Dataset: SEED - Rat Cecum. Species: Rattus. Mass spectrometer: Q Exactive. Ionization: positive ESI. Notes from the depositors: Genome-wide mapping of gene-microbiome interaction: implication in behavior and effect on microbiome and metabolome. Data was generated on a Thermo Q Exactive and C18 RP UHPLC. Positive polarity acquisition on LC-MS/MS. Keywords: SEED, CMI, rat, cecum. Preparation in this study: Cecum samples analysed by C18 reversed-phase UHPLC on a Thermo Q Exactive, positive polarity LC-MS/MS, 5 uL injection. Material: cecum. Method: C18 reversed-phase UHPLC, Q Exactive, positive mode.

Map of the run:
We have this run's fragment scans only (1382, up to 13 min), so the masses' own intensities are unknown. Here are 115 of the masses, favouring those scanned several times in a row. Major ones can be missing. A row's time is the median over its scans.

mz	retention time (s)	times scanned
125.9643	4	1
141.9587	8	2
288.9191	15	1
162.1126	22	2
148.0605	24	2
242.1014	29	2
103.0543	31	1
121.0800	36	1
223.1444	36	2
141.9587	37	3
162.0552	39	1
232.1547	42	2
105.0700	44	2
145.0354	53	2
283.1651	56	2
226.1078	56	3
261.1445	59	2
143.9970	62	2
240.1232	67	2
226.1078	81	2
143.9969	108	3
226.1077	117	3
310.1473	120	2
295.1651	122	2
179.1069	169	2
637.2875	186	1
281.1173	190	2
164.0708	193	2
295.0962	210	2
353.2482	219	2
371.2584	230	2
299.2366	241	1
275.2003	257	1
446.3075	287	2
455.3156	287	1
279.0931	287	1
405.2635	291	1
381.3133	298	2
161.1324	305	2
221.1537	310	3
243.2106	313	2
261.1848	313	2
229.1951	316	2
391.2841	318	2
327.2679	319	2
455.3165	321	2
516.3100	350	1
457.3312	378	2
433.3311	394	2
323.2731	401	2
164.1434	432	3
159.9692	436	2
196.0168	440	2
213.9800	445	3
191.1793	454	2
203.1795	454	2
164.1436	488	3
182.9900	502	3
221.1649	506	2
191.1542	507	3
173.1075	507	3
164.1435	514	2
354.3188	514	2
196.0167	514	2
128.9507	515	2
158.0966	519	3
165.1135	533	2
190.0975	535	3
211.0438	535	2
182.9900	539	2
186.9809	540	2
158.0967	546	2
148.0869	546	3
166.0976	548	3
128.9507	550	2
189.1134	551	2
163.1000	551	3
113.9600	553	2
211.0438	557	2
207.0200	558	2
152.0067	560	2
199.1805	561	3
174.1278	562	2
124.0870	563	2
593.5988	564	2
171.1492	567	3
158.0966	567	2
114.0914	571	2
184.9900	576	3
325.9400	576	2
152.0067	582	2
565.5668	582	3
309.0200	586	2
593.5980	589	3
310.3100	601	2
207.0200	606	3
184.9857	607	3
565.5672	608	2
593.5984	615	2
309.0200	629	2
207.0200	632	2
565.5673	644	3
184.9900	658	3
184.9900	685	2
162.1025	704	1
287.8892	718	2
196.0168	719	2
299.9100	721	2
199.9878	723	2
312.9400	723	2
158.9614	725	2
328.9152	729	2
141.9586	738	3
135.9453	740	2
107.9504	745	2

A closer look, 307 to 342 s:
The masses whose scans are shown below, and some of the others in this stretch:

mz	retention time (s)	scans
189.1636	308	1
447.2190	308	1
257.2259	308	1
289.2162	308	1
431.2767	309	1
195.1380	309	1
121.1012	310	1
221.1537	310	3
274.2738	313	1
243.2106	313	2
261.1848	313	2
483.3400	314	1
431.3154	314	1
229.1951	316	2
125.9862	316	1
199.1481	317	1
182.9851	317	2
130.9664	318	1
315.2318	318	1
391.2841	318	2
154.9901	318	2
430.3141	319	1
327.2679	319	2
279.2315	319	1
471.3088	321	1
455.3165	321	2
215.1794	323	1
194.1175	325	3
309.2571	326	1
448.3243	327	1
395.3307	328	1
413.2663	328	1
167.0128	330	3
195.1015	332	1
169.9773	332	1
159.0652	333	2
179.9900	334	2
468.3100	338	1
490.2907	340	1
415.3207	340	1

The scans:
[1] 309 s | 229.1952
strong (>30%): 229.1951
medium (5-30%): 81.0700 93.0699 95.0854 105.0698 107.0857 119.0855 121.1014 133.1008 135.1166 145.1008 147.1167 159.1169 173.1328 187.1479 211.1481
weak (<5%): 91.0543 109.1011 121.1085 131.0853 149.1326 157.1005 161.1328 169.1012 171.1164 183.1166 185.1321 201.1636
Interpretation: The ion is C17H25+.
Assigned peaks:
  81.0700: C6H9+ (C11H16 lost)
  91.0543: C7H7+ (C10H18 lost)
  93.0699: C7H9+ (C10H16 lost)
  95.0854: C7H11+ (C10H14 lost)
  105.0698: C8H9+ (C9H16 lost)
  107.0857: C8H11+ (C9H14 lost)
  109.1011: C8H13+ (C9H12 lost)
  119.0855: C9H11+ (C8H14 lost)
  121.1014: C9H13+ (C8H12 lost)
  131.0853: C10H11+ (C7H14 lost)
  133.1008: C10H13+ (C7H12 lost)
  135.1166: C10H15+ (C7H10 lost)
  145.1008: C11H13+ (C6H12 lost)
  147.1167: C11H15+ (C6H10 lost)
  149.1326: C11H17+ (C6H8 lost)
  157.1005: C12H13+ (C5H12 lost)
  159.1169: C12H15+ (C5H10 lost)
  161.1328: C12H17+ (C5H8 lost)
  171.1164: C13H15+ (C4H10 lost)
  173.1328: C13H17+ (C4H8 lost)
  185.1321: C14H17+ (C3H8 lost)
  187.1479: C14H19+ (C3H6 lost)
  201.1636: C15H21+ (C2H4 lost)
  229.1951: precursor

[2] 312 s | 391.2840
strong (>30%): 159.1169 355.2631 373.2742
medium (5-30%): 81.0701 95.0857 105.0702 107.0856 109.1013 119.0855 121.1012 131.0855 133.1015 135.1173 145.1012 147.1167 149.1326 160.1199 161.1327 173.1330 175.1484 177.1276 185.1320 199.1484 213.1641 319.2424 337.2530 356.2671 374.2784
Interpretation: Likely formula C24H38O4 ([M+H]+, ion C24H39O4+). Class: Steroids and steroid derivatives.
Candidates for C24H38O4 [M+H]+, with the chance of each:
  CC(CCC(=O)O)C1CCC2C3CC(=O)C4CC(O)CCC4(C)C3CCC12C, p=0.09
  3beta,7beta-Dihydroxychol-5-en-24-oic Acid, CC(CCC(=O)O)C1CCC2C3C(O)C=C4CC(O)CCC4(C)C3CCC12C, p=0.05
  other, p=0.86
Assigned peaks:
  81.0701: C6H9+
  95.0857: C7H11+
  105.0702: C8H9+
  107.0856: C8H11+
  109.1013: C8H13+
  119.0855: C9H11+
  121.1012: C9H13+
  131.0855: C10H11+
  133.1015: C10H13+
  135.1173: C10H15+
  145.1012: C11H13+
  147.1167: C11H15+
  149.1326: C11H17+
  159.1169: C12H15+
  161.1327: C12H17+
  173.1330: C13H17+
  175.1484: C13H19+
  177.1276: C12H17O+
  185.1320: C14H17+
  199.1484: C15H19+ (C9H20O4 lost)
  213.1641: C16H21+ (C8H18O4 lost)
  319.2424: C24H31+
  337.2530: C24H33O+ (3 H2O lost)
  355.2631: C24H35O2+ (2 H2O lost)
  373.2742: C24H37O3+ (H2O lost)

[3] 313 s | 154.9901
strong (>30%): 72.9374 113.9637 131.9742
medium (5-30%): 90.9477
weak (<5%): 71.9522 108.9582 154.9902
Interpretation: Likely inorganic or metal-containing ion.

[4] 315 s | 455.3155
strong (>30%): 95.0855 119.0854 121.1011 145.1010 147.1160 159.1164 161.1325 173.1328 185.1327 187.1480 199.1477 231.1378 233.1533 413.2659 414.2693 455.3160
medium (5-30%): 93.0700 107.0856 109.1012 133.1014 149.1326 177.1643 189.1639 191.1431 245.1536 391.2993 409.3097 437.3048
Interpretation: Best ion formula, uncertain: C29H43O4+.
Assigned peaks:
  93.0700: C7H9+
  95.0855: C7H11+
  107.0856: C8H11+
  109.1012: C8H13+
  119.0854: C9H11+
  121.1011: C9H13+
  133.1014: C10H13+
  145.1010: C11H13+
  147.1160: C11H15+
  149.1326: C11H17+
  159.1164: C12H15+
  161.1325: C12H17+
  173.1328: C13H17+
  177.1643: C13H21+
  185.1327: C14H17+
  187.1480: C14H19+
  189.1639: C14H21+
  191.1431: C13H19O+
  199.1477: C15H19+
  231.1378: C15H19O2+
  233.1533: C15H21O2+
  245.1536: C16H21O2+
  391.2993: C28H39O+ (CH2O2 + H2O lost)
  409.3097: C28H41O2+ (CH2O2 lost)
  437.3048: C29H41O3+ (H2O lost)
  455.3160: precursor

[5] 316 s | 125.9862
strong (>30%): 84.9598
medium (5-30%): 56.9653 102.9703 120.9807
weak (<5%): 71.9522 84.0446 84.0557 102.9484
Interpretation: Probably not a sample metabolite as such: calcium adduct ion, CaC3H4NO2+.

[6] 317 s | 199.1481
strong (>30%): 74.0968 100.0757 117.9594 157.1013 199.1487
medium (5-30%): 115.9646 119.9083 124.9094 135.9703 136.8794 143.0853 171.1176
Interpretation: The ion is C15H19+. A better scan would help confirm this. Much of the strong signal is not assigned to this ion.

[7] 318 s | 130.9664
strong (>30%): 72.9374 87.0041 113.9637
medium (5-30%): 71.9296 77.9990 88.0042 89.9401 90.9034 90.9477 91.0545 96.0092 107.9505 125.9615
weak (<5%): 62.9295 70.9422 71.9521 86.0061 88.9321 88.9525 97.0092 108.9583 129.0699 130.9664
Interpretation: Probably not a sample metabolite as such: iron adduct ion, FeC2H5NO2+.

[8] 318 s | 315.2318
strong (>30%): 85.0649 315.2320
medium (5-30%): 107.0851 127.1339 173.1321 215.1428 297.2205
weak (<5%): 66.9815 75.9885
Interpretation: The ion is C21H31O2+. Class: Steroids and steroid derivatives.
Assigned peaks:
  85.0649: C5H9O+
  107.0851: C8H11+
  173.1321: C13H17+ (C8H14O2 lost)
  215.1428: C15H19O+ (C6H12O lost)
  297.2205: C21H29O+ (H2O lost)
  315.2320: precursor

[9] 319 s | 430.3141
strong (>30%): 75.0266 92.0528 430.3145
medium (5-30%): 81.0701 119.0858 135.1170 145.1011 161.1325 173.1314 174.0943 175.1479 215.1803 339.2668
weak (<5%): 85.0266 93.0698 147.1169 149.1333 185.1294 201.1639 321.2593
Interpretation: Likely formula C27H47NO3S ([M+H-2H2O]+, ion C27H44NOS+).
Candidates for C27H47NO3S [M+H-2H2O]+, with the chance of each:
  CSCCNC(=O)CCC(C)C1CCC2C3C(O)CC4CC(O)CCC4(C)C3CCC12C, p=0.24
  CSCCNC(=O)CCC(C)C1CCC2C3CC(O)C4CC(O)CCC4(C)C3CCC12C (in silico), p=0.11
  CSCCNC(=O)CCC(C)C1CCC2C3CCC4CC(O)CCC4(C)C3CC(O)C12C, p=0.04
  other, p=0.61
Assigned peaks:
  75.0266: C3H7S+
  81.0701: C6H9+
  92.0528: C3H10NS+
  119.0858: C9H11+
  135.1170: C10H15+
  145.1011: C11H13+
  147.1169: C11H15+
  161.1325: C12H17+
  174.0943: C8H16NOS+
  175.1479: C13H19+
  201.1639: C15H21+
  215.1803: C16H23+
  430.3145: precursor

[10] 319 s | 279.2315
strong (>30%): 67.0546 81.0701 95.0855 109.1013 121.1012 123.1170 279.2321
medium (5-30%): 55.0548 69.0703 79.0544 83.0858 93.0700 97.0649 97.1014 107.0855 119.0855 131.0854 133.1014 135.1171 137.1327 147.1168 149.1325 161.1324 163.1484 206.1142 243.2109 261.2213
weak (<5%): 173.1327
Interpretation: The ion is C18H31O2+. Class: Fatty Acyls.
Assigned peaks:
  55.0548: C4H7+
  67.0546: C5H7+
  69.0703: C5H9+
  79.0544: C6H7+
  81.0701: C6H9+ (C12H22O2 lost)
  83.0858: C6H11+ (C12H20O2 lost)
  93.0700: C7H9+ (C11H22O2 lost)
  95.0855: C7H11+ (C11H20O2 lost)
  97.0649: C6H9O+ (C12H22O lost)
  97.1014: C7H13+ (C11H18O2 lost)
  107.0855: C8H11+ (C10H20O2 lost)
  109.1013: C8H13+ (C10H18O2 lost)
  119.0855: C9H11+ (C9H20O2 lost)
  121.1012: C9H13+ (C9H18O2 lost)
  123.1170: C9H15+ (C9H16O2 lost)
  131.0854: C10H11+
  133.1014: C10H13+ (C8H18O2 lost)
  135.1171: C10H15+ (C8H16O2 lost)
  137.1327: C10H17+ (C8H14O2 lost)
  147.1168: C11H15+ (C7H16O2 lost)
  149.1325: C11H17+ (C7H14O2 lost)
  161.1324: C12H17+ (C6H14O2 lost)
  163.1484: C12H19+ (C6H12O2 lost)
  243.2109: C18H27+ (2 H2O lost)
  261.2213: C18H29O+ (H2O lost)
  279.2321: precursor

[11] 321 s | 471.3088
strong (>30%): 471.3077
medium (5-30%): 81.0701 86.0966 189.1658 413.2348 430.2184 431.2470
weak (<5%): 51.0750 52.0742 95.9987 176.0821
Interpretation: By mass alone: 86.0966 C5H12N+, 81.0701 C6H9+. Commonly read as 86.0966 (leucine or isoleucine immonium), though other structures fit.

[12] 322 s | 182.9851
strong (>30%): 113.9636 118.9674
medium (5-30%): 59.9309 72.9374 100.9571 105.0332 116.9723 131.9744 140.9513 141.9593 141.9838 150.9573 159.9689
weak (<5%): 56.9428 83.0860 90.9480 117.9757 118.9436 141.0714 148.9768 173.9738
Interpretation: Likely inorganic or metal-containing ion.

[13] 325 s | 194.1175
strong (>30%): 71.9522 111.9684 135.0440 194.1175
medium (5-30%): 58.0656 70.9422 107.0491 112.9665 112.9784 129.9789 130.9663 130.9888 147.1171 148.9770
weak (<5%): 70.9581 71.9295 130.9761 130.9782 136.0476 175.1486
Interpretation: Likely formula C11H16NO2 ([M]+, ion C11H16NO2+).

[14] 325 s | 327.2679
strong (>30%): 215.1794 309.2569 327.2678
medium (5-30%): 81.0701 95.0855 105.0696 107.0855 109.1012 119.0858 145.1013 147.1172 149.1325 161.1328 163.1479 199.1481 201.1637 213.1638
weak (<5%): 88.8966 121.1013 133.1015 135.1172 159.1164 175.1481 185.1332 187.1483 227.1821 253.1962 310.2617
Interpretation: The ion is C23H35O+. Class: Steroids and steroid derivatives.
Candidates, with the chance of each:
  C=C1C=CCC23CCC4C(CCC5CC(O)CCC54C)C2CCC13 as [M+H]+, p=0.17
  C#CC(C)C1CCC2C3CC=C4CC(O)CCC4(C)C3CCC12C as [M+H]+, p=0.09
  CC1CC(O)CC2CCC3=C4CCC5CCCCC5C4=CCC3C12 as [M+H]+, p=0.05
  C=C=CC(O)C1CCC2C3CCC4CC(O)CCC4(C)C3CCC12C as [M+H-H2O]+, p=0.04
  other, p=0.65
Assigned peaks:
  81.0701: C6H9+
  95.0855: C7H11+
  105.0696: C8H9+
  107.0855: C8H11+
  109.1012: C8H13+
  119.0858: C9H11+
  121.1013: C9H13+
  133.1015: C10H13+ (C13H22O lost)
  135.1172: C10H15+ (C13H20O lost)
  145.1013: C11H13+ (C12H22O lost)
  147.1172: C11H15+ (C12H20O lost)
  149.1325: C11H17+ (C12H18O lost)
  159.1164: C12H15+ (C11H20O lost)
  161.1328: C12H17+ (C11H18O lost)
  163.1479: C12H19+ (C11H16O lost)
  175.1481: C13H19+ (C10H16O lost)
  185.1332: C14H17+ (C9H18O lost)
  187.1483: C14H19+ (C9H16O lost)
  199.1481: C15H19+ (C8H16O lost)
  201.1637: C15H21+ (C8H14O lost)
  213.1638: C16H21+ (C7H14O lost)
  215.1794: C16H23+ (C7H12O lost)
  309.2569: C23H33+ (H2O lost)
  327.2678: precursor

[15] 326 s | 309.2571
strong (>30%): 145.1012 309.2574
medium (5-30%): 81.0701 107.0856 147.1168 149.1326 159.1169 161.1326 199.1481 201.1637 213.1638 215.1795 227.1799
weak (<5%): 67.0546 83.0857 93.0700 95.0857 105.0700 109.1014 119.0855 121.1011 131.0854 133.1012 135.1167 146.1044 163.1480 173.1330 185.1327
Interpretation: The ion is C23H33+. Possibly formed in the source.
Assigned peaks:
  81.0701: C6H9+
  93.0700: C7H9+
  95.0857: C7H11+
  105.0700: C8H9+
  107.0856: C8H11+
  109.1014: C8H13+
  119.0855: C9H11+ (C14H22 lost)
  121.1011: C9H13+ (C14H20 lost)
  131.0854: C10H11+ (C13H22 lost)
  135.1167: C10H15+ (C13H18 lost)
  145.1012: C11H13+ (C12H20 lost)
  147.1168: C11H15+ (C12H18 lost)
  149.1326: C11H17+ (C12H16 lost)
  159.1169: C12H15+ (C11H18 lost)
  161.1326: C12H17+ (C11H16 lost)
  173.1330: C13H17+ (C10H16 lost)
  199.1481: C15H19+ (C8H14 lost)
  201.1637: C15H21+ (C8H12 lost)
  213.1638: C16H21+ (C7H12 lost)
  215.1795: C16H23+ (C7H10 lost)
  227.1799: C17H23+ (C6H10 lost)
  309.2574: precursor

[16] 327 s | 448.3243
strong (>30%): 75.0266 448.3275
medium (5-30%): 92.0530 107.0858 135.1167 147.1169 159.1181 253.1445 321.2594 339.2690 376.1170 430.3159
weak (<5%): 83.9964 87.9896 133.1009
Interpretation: Best ion formula, uncertain: C27H46NO2S+.
Candidates for C27H47NO3S [M+H-H2O]+, with the chance of each:
  CSCCNC(=O)CCC(C)C1CCC2C3C(O)CC4CC(O)CCC4(C)C3CCC12C, p=0.41
  CSCCNC(=O)CCC(C)C1CCC2C3CCC4CC(O)CCC4(C)C3CC(O)C12C, p=0.05
  other, p=0.54
Assigned peaks:
  75.0266: C3H7S+
  92.0530: C3H10NS+
  107.0858: C8H11+
  133.1009: C10H13+
  135.1167: C10H15+
  147.1169: C11H15+
  339.2690: C24H35O+
  448.3275: precursor

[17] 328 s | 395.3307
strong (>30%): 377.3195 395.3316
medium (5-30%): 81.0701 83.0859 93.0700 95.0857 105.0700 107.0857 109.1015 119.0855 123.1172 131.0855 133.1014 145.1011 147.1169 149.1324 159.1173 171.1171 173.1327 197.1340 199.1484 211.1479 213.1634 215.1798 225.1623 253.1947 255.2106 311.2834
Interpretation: The ion is C28H43O+. Class: Steroids and steroid derivatives.
Assigned peaks:
  81.0701: C6H9+
  83.0859: C6H11+
  93.0700: C7H9+
  95.0857: C7H11+
  105.0700: C8H9+
  107.0857: C8H11+
  109.1015: C8H13+
  119.0855: C9H11+
  123.1172: C9H15+
  131.0855: C10H11+
  133.1014: C10H13+
  145.1011: C11H13+
  147.1169: C11H15+
  149.1324: C11H17+
  159.1173: C12H15+
  171.1171: C13H15+
  173.1327: C13H17+
  199.1484: C15H19+ (C13H24O lost)
  211.1479: C16H19+ (C12H24O lost)
  213.1634: C16H21+ (C12H22O lost)
  215.1798: C16H23+ (C12H20O lost)
  253.1947: C19H25+ (C9H18O lost)
  255.2106: C19H27+ (C9H16O lost)
  377.3195: C28H41+ (H2O lost)
  395.3316: precursor

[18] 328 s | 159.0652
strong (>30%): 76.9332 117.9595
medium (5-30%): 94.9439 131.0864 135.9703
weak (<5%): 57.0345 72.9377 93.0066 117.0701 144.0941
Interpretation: Likely inorganic or metal-containing ion.

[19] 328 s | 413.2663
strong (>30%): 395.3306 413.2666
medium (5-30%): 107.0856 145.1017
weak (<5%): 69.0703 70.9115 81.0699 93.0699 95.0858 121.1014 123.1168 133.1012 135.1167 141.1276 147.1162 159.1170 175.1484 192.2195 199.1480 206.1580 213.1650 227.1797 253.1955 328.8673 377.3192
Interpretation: Likely formula C24H38O4 ([M+Na]+, ion C24H38NaO4+).
Assigned peaks:
  69.0703: C5H9+
  81.0699: C6H9+
  93.0699: C7H9+
  95.0858: C7H11+
  107.0856: C8H11+
  121.1014: C9H13+
  123.1168: C9H15+
  133.1012: C10H13+
  135.1167: C10H15+
  141.1276: C9H17O+
  145.1017: C11H13+
  147.1162: C11H15+
  159.1170: C12H15+
  175.1484: C13H19+
  199.1480: C15H19+
  227.1797: C17H23+ (C7H15NaO4 lost)
  253.1955: C19H25+
  413.2666: precursor

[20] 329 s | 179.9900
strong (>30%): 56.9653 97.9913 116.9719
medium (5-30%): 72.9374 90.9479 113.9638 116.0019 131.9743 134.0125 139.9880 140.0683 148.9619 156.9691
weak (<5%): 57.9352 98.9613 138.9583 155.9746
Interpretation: Likely inorganic or metal-containing ion.

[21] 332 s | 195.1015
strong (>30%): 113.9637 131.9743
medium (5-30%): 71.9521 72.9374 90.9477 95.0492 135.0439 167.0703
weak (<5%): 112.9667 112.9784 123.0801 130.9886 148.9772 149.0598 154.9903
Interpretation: Likely formula C11H14O3 ([M+H]+, ion C11H15O3+). Much of the strong signal is not assigned to this ion.

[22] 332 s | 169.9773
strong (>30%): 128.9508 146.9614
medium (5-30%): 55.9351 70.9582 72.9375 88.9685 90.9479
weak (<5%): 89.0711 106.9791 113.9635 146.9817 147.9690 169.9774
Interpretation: Likely inorganic or metal-containing ion.

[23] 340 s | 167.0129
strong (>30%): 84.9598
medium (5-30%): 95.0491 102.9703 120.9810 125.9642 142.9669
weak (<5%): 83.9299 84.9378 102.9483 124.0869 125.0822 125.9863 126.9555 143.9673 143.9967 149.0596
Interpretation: Likely inorganic or metal-containing ion.

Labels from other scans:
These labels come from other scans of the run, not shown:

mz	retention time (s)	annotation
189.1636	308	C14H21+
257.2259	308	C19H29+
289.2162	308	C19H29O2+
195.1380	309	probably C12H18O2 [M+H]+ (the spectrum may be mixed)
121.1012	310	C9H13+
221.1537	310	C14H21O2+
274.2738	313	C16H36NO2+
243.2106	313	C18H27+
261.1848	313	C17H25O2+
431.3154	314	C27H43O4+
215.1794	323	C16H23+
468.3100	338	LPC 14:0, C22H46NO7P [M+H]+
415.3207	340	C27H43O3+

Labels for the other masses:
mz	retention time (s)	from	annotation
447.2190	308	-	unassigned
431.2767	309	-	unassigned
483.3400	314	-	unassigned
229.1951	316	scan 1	C17H25+
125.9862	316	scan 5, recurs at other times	probably a calcium adduct ion (perhaps background, or a peak's tail)
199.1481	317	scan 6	probably C15H19+ (the spectrum may be mixed)
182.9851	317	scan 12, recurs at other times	probably an inorganic or metal-containing ion (perhaps background, or a peak's tail)
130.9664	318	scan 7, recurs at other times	probably an iron adduct ion (perhaps background, or a peak's tail)
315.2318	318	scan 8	C21H31O2+
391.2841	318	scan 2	probably C24H38O4 [M+H]+
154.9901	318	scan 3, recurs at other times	probably an inorganic or metal-containing ion (perhaps background, or a peak's tail)
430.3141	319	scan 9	probably C27H47NO3S [M+H-2H2O]+
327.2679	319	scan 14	C23H35O+
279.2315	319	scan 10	C18H31O2+
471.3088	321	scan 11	unassigned
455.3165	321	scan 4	tentatively C29H43O4+
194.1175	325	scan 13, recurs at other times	probably C11H16NO2 [M]+ (perhaps background, or a peak's tail)
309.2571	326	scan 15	probably C23H33+
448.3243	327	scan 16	tentatively C27H46NO2S+
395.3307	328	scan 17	C28H43O+
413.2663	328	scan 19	probably C24H38O4 [M+Na]+
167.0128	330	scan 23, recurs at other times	probably an inorganic or metal-containing ion (perhaps background, or a peak's tail)
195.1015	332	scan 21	probably C11H14O3 [M+H]+ (the spectrum may be mixed)
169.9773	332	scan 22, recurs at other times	probably an inorganic or metal-containing ion (perhaps background, or a peak's tail)
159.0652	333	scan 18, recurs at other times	probably an inorganic or metal-containing ion (perhaps background, or a peak's tail)
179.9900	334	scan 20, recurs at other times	probably an inorganic or metal-containing ion (perhaps background, or a peak's tail)
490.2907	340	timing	probably [M+Na]+ of the molecule that gives 468.3100 (LPC 14:0)

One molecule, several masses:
- At 338 s, 2 masses probably come from one molecule, LPC 14:0 (C22H46NO7P): 468.3100 [M+H]+ and 490.2907 [M+Na]+.